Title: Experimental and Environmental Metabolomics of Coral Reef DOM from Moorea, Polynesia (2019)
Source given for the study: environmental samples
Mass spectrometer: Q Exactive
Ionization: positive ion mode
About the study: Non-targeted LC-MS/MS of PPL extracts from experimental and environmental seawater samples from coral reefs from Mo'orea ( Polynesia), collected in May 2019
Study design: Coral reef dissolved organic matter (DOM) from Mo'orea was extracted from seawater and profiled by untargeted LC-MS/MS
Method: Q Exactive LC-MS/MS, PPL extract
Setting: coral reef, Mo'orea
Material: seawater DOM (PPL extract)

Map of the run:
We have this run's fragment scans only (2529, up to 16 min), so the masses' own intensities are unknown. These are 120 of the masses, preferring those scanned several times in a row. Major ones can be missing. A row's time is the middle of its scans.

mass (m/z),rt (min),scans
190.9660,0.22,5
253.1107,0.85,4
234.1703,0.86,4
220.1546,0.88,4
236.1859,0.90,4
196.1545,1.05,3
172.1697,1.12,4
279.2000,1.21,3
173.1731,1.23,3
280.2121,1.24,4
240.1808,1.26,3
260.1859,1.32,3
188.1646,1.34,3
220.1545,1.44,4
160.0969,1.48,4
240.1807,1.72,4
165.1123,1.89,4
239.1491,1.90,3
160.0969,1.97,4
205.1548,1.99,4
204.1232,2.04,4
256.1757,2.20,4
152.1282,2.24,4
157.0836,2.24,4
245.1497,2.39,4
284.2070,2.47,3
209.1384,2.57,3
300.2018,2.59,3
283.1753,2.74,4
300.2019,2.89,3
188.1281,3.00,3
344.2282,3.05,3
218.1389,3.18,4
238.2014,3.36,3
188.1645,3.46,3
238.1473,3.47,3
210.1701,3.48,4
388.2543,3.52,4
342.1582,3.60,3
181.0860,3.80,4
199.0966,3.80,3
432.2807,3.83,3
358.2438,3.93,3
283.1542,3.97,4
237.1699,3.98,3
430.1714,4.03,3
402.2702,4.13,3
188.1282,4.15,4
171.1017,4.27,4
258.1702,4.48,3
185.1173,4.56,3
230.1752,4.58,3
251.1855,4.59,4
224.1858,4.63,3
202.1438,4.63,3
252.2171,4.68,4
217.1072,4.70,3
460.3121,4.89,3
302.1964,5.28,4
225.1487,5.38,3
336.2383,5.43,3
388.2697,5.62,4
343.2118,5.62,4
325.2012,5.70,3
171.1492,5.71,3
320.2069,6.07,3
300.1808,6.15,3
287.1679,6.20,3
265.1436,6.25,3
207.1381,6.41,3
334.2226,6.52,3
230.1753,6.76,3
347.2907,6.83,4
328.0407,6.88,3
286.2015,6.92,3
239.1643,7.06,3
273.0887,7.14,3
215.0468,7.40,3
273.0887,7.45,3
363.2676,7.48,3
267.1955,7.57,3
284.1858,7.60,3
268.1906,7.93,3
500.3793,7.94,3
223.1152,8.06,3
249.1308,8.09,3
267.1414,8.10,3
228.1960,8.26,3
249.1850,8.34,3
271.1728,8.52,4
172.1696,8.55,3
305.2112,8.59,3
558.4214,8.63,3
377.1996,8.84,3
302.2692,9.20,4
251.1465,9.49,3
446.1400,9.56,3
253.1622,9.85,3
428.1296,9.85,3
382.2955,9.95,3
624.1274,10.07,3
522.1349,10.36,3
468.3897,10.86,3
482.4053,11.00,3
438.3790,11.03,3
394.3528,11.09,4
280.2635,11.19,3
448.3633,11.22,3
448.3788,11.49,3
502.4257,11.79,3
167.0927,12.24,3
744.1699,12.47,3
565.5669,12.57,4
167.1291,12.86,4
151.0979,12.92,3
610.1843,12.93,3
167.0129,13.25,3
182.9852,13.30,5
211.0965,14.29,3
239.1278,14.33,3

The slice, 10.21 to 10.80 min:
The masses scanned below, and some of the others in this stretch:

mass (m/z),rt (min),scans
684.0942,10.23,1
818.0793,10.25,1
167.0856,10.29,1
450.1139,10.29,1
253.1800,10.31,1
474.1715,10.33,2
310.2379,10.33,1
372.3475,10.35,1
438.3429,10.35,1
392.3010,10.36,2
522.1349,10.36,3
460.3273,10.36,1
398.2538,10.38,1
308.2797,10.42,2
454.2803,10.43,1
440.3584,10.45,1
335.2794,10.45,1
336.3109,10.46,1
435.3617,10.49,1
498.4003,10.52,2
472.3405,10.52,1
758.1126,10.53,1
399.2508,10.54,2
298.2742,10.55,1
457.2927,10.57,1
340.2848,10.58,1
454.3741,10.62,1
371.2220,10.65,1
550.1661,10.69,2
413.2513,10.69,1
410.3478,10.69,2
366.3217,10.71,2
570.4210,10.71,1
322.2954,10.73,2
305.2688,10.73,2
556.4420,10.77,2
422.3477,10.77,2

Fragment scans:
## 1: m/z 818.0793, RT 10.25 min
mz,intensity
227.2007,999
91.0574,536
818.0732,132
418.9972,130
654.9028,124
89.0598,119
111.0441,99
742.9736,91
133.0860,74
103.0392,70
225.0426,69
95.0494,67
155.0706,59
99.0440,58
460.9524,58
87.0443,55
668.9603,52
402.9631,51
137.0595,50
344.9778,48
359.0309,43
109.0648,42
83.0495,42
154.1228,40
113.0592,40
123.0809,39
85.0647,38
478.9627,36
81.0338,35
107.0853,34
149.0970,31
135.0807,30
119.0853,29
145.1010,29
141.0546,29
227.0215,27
Fragments with one fitting formula: 155.0706 C8H11O3+, 133.0860 C6H13O3+, 111.0441 C6H7O2+, 103.0392 C4H7O3+, 99.0440 C5H7O2+, 95.0494 C6H7O+, 89.0598 C4H9O2+, 87.0443 C4H7O2+. Formula: undetermined. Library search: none.

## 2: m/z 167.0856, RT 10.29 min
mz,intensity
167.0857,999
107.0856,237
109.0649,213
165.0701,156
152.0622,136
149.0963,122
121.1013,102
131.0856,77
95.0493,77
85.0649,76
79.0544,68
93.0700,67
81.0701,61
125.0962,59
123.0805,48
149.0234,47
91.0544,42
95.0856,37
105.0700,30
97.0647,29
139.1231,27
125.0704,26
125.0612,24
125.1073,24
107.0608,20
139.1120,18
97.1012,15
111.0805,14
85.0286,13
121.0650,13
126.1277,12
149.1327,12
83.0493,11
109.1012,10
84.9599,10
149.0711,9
Tentative composition C13H11+.

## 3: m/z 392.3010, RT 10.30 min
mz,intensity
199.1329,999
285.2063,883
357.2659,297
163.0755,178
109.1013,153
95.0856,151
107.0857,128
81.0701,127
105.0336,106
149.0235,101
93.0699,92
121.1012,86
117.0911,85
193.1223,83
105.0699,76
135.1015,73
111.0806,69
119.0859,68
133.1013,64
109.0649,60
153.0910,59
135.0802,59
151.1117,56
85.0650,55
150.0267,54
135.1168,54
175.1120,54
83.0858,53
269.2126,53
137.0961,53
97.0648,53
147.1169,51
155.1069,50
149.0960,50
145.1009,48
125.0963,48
C20H42NO6+; most likely C20H38O6 as [M+NH4]+. No structure assigned.
Peaks: 199.1329 C11H19O3+; 193.1223 C12H17O2+; 175.1120 C12H15O+; 163.0755 C10H11O2+; 155.1069 C9H15O2+; 153.0910 C9H13O2+; 151.1117 C10H15O+; 149.0960 C10H13O+; 147.1169 C11H15+; 145.1009 C11H13+; 137.0961 C9H13O+; 135.1168 C10H15+; 135.1015 C6H15O3+; 135.0802 C9H11O+; 133.1013 C10H13+; 125.0963 C8H13O+; 119.0859 C9H11+; 117.0911 C6H13O2+; 111.0806 C7H11O+; 109.1013 C8H13+; 109.0649 C7H9O+; 107.0857 C8H11+; 105.0699 C8H9+; 105.0336 C7H5O+; 97.0648 C6H9O+; 95.0856 C7H11+; 93.0699 C7H9+; 85.0650 C5H9O+; 83.0858 C6H11+; 81.0701 C6H9+

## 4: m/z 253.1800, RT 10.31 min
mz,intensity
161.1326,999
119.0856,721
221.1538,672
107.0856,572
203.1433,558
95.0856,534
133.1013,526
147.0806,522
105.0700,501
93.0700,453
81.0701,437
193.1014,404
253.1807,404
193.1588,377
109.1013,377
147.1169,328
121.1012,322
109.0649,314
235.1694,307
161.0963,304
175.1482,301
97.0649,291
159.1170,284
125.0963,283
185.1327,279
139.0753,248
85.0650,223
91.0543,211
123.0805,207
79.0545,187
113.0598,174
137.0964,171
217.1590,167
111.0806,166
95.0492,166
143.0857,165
The ion is C15H25O3+.
Peaks: 253.1807 C15H25O3+ precursor; 235.1694 C15H23O2+ (loss of H2O); 221.1538 C14H21O2+ (loss of CH4O); 217.1590 C15H21O+ (loss of 2 H2O); 203.1433 C14H19O+; 193.1588 C13H21O+ (loss of C2H4O2); 185.1327 C14H17+; 175.1482 C13H19+ (loss of C2H6O3); 161.1326 C12H17+ (loss of C3H8O3); 159.1170 C12H15+; 147.1169 C11H15+; 139.0753 C8H11O2+; 137.0964 C9H13O+; 133.1013 C10H13+; 125.0963 C8H13O+; 123.0805 C8H11O+; 119.0856 C9H11+; 113.0598 C6H9O2+; 111.0806 C7H11O+; 109.1013 C8H13+; 109.0649 C7H9O+; 107.0856 C8H11+; 105.0700 C8H9+; 97.0649 C6H9O+; 95.0856 C7H11+; 95.0492 C6H7O+; 93.0700 C7H9+; 91.0543 C7H7+; 85.0650 C5H9O+; 81.0701 C6H9+; 79.0545 C6H7+

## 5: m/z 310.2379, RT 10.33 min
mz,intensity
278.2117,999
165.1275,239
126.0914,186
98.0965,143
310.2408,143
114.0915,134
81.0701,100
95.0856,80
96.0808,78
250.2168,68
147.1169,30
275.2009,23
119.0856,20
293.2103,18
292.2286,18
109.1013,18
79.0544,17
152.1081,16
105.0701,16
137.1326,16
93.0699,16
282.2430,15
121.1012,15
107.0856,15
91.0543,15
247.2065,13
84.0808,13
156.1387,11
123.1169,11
The ion is C18H32NO3+.
Peaks: 310.2408 C18H32NO3+ precursor; 278.2117 C17H28NO2+ (loss of CH4O); 250.2168 C16H28NO+ (loss of C2H4O2); 165.1275 C11H17O+; 126.0914 C7H12NO+; 114.0915 C6H12NO+; 98.0965 C6H12N+; 96.0808 C6H10N+; 95.0856 C7H11+; 81.0701 C6H9+

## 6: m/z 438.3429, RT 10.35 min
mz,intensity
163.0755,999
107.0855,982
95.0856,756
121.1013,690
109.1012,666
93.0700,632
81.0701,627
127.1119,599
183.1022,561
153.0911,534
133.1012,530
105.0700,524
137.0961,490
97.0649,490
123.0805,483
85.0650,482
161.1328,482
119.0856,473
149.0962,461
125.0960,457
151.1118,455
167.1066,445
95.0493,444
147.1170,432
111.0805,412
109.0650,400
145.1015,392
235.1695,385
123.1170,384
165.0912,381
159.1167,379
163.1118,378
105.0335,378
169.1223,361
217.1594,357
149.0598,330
Tentative composition C22H48NO7+. This ion alone may not settle the call.
Peaks: 235.1695 C15H23O2+; 217.1594 C15H21O+; 183.1022 C10H15O3+; 169.1223 C10H17O2+; 167.1066 C10H15O2+; 165.0912 C10H13O2+; 163.1118 C11H15O+; 163.0755 C10H11O2+; 161.1328 C12H17+; 159.1167 C12H15+; 153.0911 C9H13O2+; 151.1118 C10H15O+; 149.0962 C10H13O+; 149.0598 C9H9O2+; 147.1170 C11H15+; 145.1015 C11H13+; 137.0961 C9H13O+; 133.1012 C10H13+; 127.1119 C8H15O+; 125.0960 C8H13O+; 123.1170 C9H15+; 123.0805 C8H11O+; 119.0856 C9H11+; 111.0805 C7H11O+; 109.1012 C8H13+; 109.0650 C7H9O+; 107.0855 C8H11+; 105.0700 C8H9+; 105.0335 C7H5O+; 97.0649 C6H9O+; 95.0856 C7H11+; 95.0493 C6H7O+; 93.0700 C7H9+; 85.0650 C5H9O+; 81.0701 C6H9+

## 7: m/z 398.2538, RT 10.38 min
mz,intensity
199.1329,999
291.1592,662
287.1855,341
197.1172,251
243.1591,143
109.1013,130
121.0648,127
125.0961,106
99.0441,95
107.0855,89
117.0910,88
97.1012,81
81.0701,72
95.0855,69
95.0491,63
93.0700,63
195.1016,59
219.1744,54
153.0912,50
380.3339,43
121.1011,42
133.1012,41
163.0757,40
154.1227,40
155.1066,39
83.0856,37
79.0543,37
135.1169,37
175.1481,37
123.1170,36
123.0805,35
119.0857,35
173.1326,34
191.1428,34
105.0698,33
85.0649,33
C21H36NO6+; most likely C21H32O6 as [M+NH4]+. No structure assigned.
Peaks: 287.1855 C15H27O5+; 243.1591 C13H23O4+; 219.1744 C15H23O+; 199.1329 C11H19O3+; 197.1172 C11H17O3+; 195.1016 C11H15O3+; 163.0757 C10H11O2+; 153.0912 C9H13O2+; 133.1012 C10H13+; 125.0961 C8H13O+; 121.0648 C8H9O+; 117.0910 C6H13O2+; 109.1013 C8H13+; 107.0855 C8H11+; 99.0441 C5H7O2+; 97.1012 C7H13+; 95.0855 C7H11+; 95.0491 C6H7O+; 93.0700 C7H9+; 81.0701 C6H9+

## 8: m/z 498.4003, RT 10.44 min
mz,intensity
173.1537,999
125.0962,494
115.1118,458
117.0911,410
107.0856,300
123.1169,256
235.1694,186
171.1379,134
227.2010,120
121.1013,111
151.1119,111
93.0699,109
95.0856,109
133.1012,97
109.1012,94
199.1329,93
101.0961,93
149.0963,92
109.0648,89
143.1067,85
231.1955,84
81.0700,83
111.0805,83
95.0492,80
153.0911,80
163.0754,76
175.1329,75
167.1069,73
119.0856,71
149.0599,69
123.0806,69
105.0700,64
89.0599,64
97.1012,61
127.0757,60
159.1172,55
C25H56NO8+; most likely C25H52O8 as [M+NH4]+. No structure assigned.
Peaks: 235.1694 C15H23O2+; 231.1955 C13H27O3+; 227.2010 C14H27O2+; 199.1329 C11H19O3+; 175.1329 C9H19O3+; 173.1537 C10H21O2+; 171.1379 C10H19O2+; 167.1069 C10H15O2+; 163.0754 C10H11O2+; 159.1172 C12H15+; 153.0911 C9H13O2+; 151.1119 C10H15O+; 149.0963 C10H13O+; 149.0599 C9H9O2+; 143.1067 C8H15O2+; 133.1012 C10H13+; 127.0757 C7H11O2+; 125.0962 C8H13O+; 123.1169 C9H15+; 123.0806 C8H11O+; 119.0856 C9H11+; 117.0911 C6H13O2+; 115.1118 C7H15O+; 111.0805 C7H11O+; 109.1012 C8H13+; 109.0648 C7H9O+; 107.0856 C8H11+; 105.0700 C8H9+; 101.0961 C6H13O+; 97.1012 C7H13+; 95.0856 C7H11+; 95.0492 C6H7O+; 93.0699 C7H9+; 89.0599 C4H9O2+; 81.0700 C6H9+
Possible structures for C25H52O8 [M+NH4]+ (probability): CCCCOCC(C)OCC(C)OCC(C)OCC(C)OCC(C)OCC(C)OCC(C)O: 0.19; CCCCOC(C)COC(C)COC(C)COC(C)COC(C)COC(C)COC(C)CO: 0.05; something else: 0.76

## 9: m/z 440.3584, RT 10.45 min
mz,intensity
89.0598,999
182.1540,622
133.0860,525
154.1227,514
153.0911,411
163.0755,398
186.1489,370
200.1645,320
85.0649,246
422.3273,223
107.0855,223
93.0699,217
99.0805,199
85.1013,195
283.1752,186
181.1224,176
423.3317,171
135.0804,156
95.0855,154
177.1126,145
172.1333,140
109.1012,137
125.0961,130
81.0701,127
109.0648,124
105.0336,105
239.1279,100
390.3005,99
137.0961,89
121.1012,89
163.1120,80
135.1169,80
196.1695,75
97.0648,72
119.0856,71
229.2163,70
The ion is C22H50NO7+.
Peaks: 423.3317 C22H47O7+ (loss of NH3); 283.1752 C12H27O7+; 229.2163 C14H29O2+; 200.1645 C11H22NO2+; 196.1695 C12H22NO+; 186.1489 C10H20NO2+; 182.1540 C11H20NO+; 181.1224 C11H17O2+; 177.1126 C8H17O4+; 172.1333 C9H18NO2+; 163.1120 C11H15O+; 163.0755 C10H11O2+; 154.1227 C9H16NO+; 153.0911 C9H13O2+; 137.0961 C9H13O+; 135.1169 C10H15+; 135.0804 C9H11O+; 133.0860 C6H13O3+; 125.0961 C8H13O+; 119.0856 C9H11+; 109.1012 C8H13+; 109.0648 C7H9O+; 107.0855 C8H11+; 105.0336 C7H5O+; 99.0805 C6H11O+; 97.0648 C6H9O+; 95.0855 C7H11+; 93.0699 C7H9+; 89.0598 C4H9O2+; 85.1013 C6H13+; 85.0649 C5H9O+; 81.0701 C6H9+

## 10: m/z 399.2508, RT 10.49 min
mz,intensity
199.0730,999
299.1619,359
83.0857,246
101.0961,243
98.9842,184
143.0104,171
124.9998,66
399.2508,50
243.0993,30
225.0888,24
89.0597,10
Level 2: Tri(butoxyethyl)phosphate | C18H39O7P | [M+H]+ | O=P(OCCOCCCC)(OCCOCCCC)OCCOCCCC.
Peaks: 399.2508 C18H40O7P+ precursor; 299.1619 C12H28O6P+ from *OP(=O)(OCCOCCCC)OCCOCCCC; 243.0993 C8H20O6P+; 225.0888 C8H18O5P+; 199.0730 C6H16O5P+; 143.0104 C2H8O5P+; 124.9998 C2H6O4P+; 101.0961 C6H13O+ from *CCOCCCC; 98.9842 H4O4P+; 83.0857 C6H11+

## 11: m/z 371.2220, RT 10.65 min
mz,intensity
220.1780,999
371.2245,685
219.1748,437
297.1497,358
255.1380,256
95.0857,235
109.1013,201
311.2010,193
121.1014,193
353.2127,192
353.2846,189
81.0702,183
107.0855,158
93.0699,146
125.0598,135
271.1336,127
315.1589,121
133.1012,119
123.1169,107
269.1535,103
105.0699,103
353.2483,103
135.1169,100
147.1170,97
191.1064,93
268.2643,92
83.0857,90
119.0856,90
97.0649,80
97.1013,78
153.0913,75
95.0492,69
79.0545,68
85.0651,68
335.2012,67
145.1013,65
Tentative composition C23H31O4+.
Peaks: 371.2245 C23H31O4+ precursor; 335.2012 C23H27O2+ (loss of 2 H2O); 315.1589 C19H23O4+ (loss of C4H8); 311.2010 C21H27O2+ (loss of C2H4O2); 297.1497 C19H21O3+ (loss of C4H10O); 271.1336 C17H19O3+; 269.1535 C18H21O2+; 255.1380 C17H19O2+; 219.1748 C15H23O+; 191.1064 C12H15O2+; 153.0913 C9H13O2+; 147.1170 C11H15+; 145.1013 C11H13+; 135.1169 C10H15+; 133.1012 C10H13+; 125.0598 C7H9O2+; 123.1169 C9H15+; 119.0856 C9H11+; 109.1013 C8H13+; 107.0855 C8H11+; 105.0699 C8H9+; 97.1013 C7H13+; 97.0649 C6H9O+; 95.0857 C7H11+; 95.0492 C6H7O+; 93.0699 C7H9+; 85.0651 C5H9O+; 83.0857 C6H11+; 81.0702 C6H9+; 79.0545 C6H7+

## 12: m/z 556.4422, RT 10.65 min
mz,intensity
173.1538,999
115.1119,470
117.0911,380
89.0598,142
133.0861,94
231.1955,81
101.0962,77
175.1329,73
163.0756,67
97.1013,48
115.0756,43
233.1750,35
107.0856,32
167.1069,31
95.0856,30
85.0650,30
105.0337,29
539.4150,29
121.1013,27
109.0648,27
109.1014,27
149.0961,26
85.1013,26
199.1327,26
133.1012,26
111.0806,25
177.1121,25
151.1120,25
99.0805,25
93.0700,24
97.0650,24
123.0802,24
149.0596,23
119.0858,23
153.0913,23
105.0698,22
C28H62NO9+; most likely C28H58O9 as [M+NH4]+. No structure assigned. Likely class: Organooxygen compounds.
Peaks: 231.1955 C13H27O3+; 175.1329 C9H19O3+; 173.1538 C10H21O2+; 163.0756 C10H11O2+; 133.0861 C6H13O3+; 117.0911 C6H13O2+; 115.1119 C7H15O+; 115.0756 C6H11O2+; 101.0962 C6H13O+; 97.1013 C7H13+; 89.0598 C4H9O2+

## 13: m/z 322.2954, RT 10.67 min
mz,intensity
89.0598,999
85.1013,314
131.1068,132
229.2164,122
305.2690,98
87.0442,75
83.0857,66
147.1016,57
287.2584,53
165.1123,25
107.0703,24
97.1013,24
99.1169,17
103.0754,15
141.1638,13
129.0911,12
C17H40NO4+; most likely C17H36O4 as [M+NH4]+. No structure assigned.
Peaks: 305.2690 C17H37O4+ (loss of NH3); 287.2584 C17H35O3+ (loss of H2O + NH3); 229.2164 C14H29O2+; 147.1016 C7H15O3+; 131.1068 C7H15O2+; 87.0442 C4H7O2+; 85.1013 C6H13+; 83.0857 C6H11+
Possible structures for C17H36O4 [M+NH4]+ (probability): CCCCCCCCCCOCCOCCOCC(C)O (in silico): 0.16; something else: 0.84

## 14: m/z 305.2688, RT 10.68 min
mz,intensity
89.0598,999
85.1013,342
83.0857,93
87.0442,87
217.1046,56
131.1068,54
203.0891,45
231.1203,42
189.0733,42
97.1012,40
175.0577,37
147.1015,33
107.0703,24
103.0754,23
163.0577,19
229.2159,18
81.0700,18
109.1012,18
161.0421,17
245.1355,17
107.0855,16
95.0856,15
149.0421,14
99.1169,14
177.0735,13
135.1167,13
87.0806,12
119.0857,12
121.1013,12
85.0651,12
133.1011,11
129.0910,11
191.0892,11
Comes out with scan 13, and the two masses fit one molecule, C17H36O4, as [M+NH4]+ there and [M+H]+ here. That would make the ion C17H37O4+.
Peaks: 131.1068 C7H15O2+; 87.0442 C4H7O2+; 85.1013 C6H13+; 83.0857 C6H11+
Possible structures for C17H36O4 [M+H]+ (probability): CCCCCCCCCCOCCOCCOCC(C)O (in silico): 0.17; CCCCCCCCCCOCCOCCOCCCO (in silico): 0.03; something else: 0.80

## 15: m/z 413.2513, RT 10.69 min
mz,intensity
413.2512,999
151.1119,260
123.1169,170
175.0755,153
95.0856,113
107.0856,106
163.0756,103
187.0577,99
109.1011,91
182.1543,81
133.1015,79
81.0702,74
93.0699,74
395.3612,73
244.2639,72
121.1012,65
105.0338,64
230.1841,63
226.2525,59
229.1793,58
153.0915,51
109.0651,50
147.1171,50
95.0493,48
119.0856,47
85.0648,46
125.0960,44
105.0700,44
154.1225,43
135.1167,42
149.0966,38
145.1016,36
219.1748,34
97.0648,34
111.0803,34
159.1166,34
Fragments with one fitting formula: 159.1166 C12H15+, 154.1225 C9H16NO+, 153.0915 C9H13O2+, 151.1119 C10H15O+, 149.0966 C10H13O+, 147.1171 C11H15+, 145.1016 C11H13+, 135.1167 C10H15+, 133.1015 C10H13+, 125.0960 C8H13O+, 123.1169 C9H15+, 119.0856 C9H11+, 111.0803 C7H11O+, 109.1011 C8H13+, 109.0651 C7H9O+, 107.0856 C8H11+, 105.0700 C8H9+, 97.0648 C6H9O+, 95.0856 C7H11+, 95.0493 C6H7O+, 93.0699 C7H9+, 85.0648 C5H9O+, 81.0702 C6H9+. Formula: undetermined. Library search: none.

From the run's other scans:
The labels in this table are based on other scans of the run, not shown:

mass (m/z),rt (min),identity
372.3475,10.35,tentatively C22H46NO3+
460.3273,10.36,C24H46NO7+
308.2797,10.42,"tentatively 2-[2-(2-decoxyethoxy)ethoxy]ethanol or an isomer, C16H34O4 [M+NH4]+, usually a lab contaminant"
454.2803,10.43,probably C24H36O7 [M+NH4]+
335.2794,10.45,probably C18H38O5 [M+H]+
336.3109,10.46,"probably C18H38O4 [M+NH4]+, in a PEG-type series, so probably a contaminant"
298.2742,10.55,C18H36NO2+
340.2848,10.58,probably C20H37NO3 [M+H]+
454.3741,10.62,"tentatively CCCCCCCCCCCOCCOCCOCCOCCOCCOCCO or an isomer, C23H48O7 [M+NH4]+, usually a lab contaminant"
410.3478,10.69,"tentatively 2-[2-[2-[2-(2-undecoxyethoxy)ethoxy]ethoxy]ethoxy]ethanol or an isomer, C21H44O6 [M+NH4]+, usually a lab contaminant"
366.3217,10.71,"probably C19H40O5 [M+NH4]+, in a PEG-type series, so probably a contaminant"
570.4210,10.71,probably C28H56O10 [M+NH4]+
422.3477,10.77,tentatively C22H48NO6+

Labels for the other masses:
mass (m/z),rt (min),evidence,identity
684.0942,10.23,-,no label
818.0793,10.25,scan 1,no label
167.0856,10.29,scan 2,tentatively C13H11+
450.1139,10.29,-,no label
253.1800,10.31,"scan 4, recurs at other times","C15H25O3+ (perhaps background, or a peak's tail)"
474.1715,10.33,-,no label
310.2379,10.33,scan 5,C18H32NO3+
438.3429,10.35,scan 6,tentatively C22H48NO7+
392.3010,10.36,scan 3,probably C20H38O6 [M+NH4]+
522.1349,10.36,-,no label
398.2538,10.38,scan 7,probably C21H32O6 [M+NH4]+
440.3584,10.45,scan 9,"C22H50NO7+, in a PEG-type series, so probably a contaminant"
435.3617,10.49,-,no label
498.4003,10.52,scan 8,"probably C25H52O8 [M+NH4]+, in a PEG-type series, so probably a contaminant"
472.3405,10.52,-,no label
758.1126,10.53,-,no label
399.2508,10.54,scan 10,"putatively Tri(butoxyethyl)phosphate, C18H39O7P [M+H]+, usually a lab contaminant"
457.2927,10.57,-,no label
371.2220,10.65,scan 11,tentatively C23H31O4+
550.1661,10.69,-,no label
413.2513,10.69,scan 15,no label
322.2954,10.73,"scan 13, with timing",probably [M+NH4]+ of the molecule that gives 305.2688 (C17H36O4)
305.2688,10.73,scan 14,probably C17H36O4 [M+H]+
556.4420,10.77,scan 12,"probably C28H58O9 [M+NH4]+, in a PEG-type series, so probably a contaminant"

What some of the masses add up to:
- At 10.73 min, 2 masses probably come from one molecule, C17H36O4: 305.2688 [M+H]+ and 322.2954 [M+NH4]+.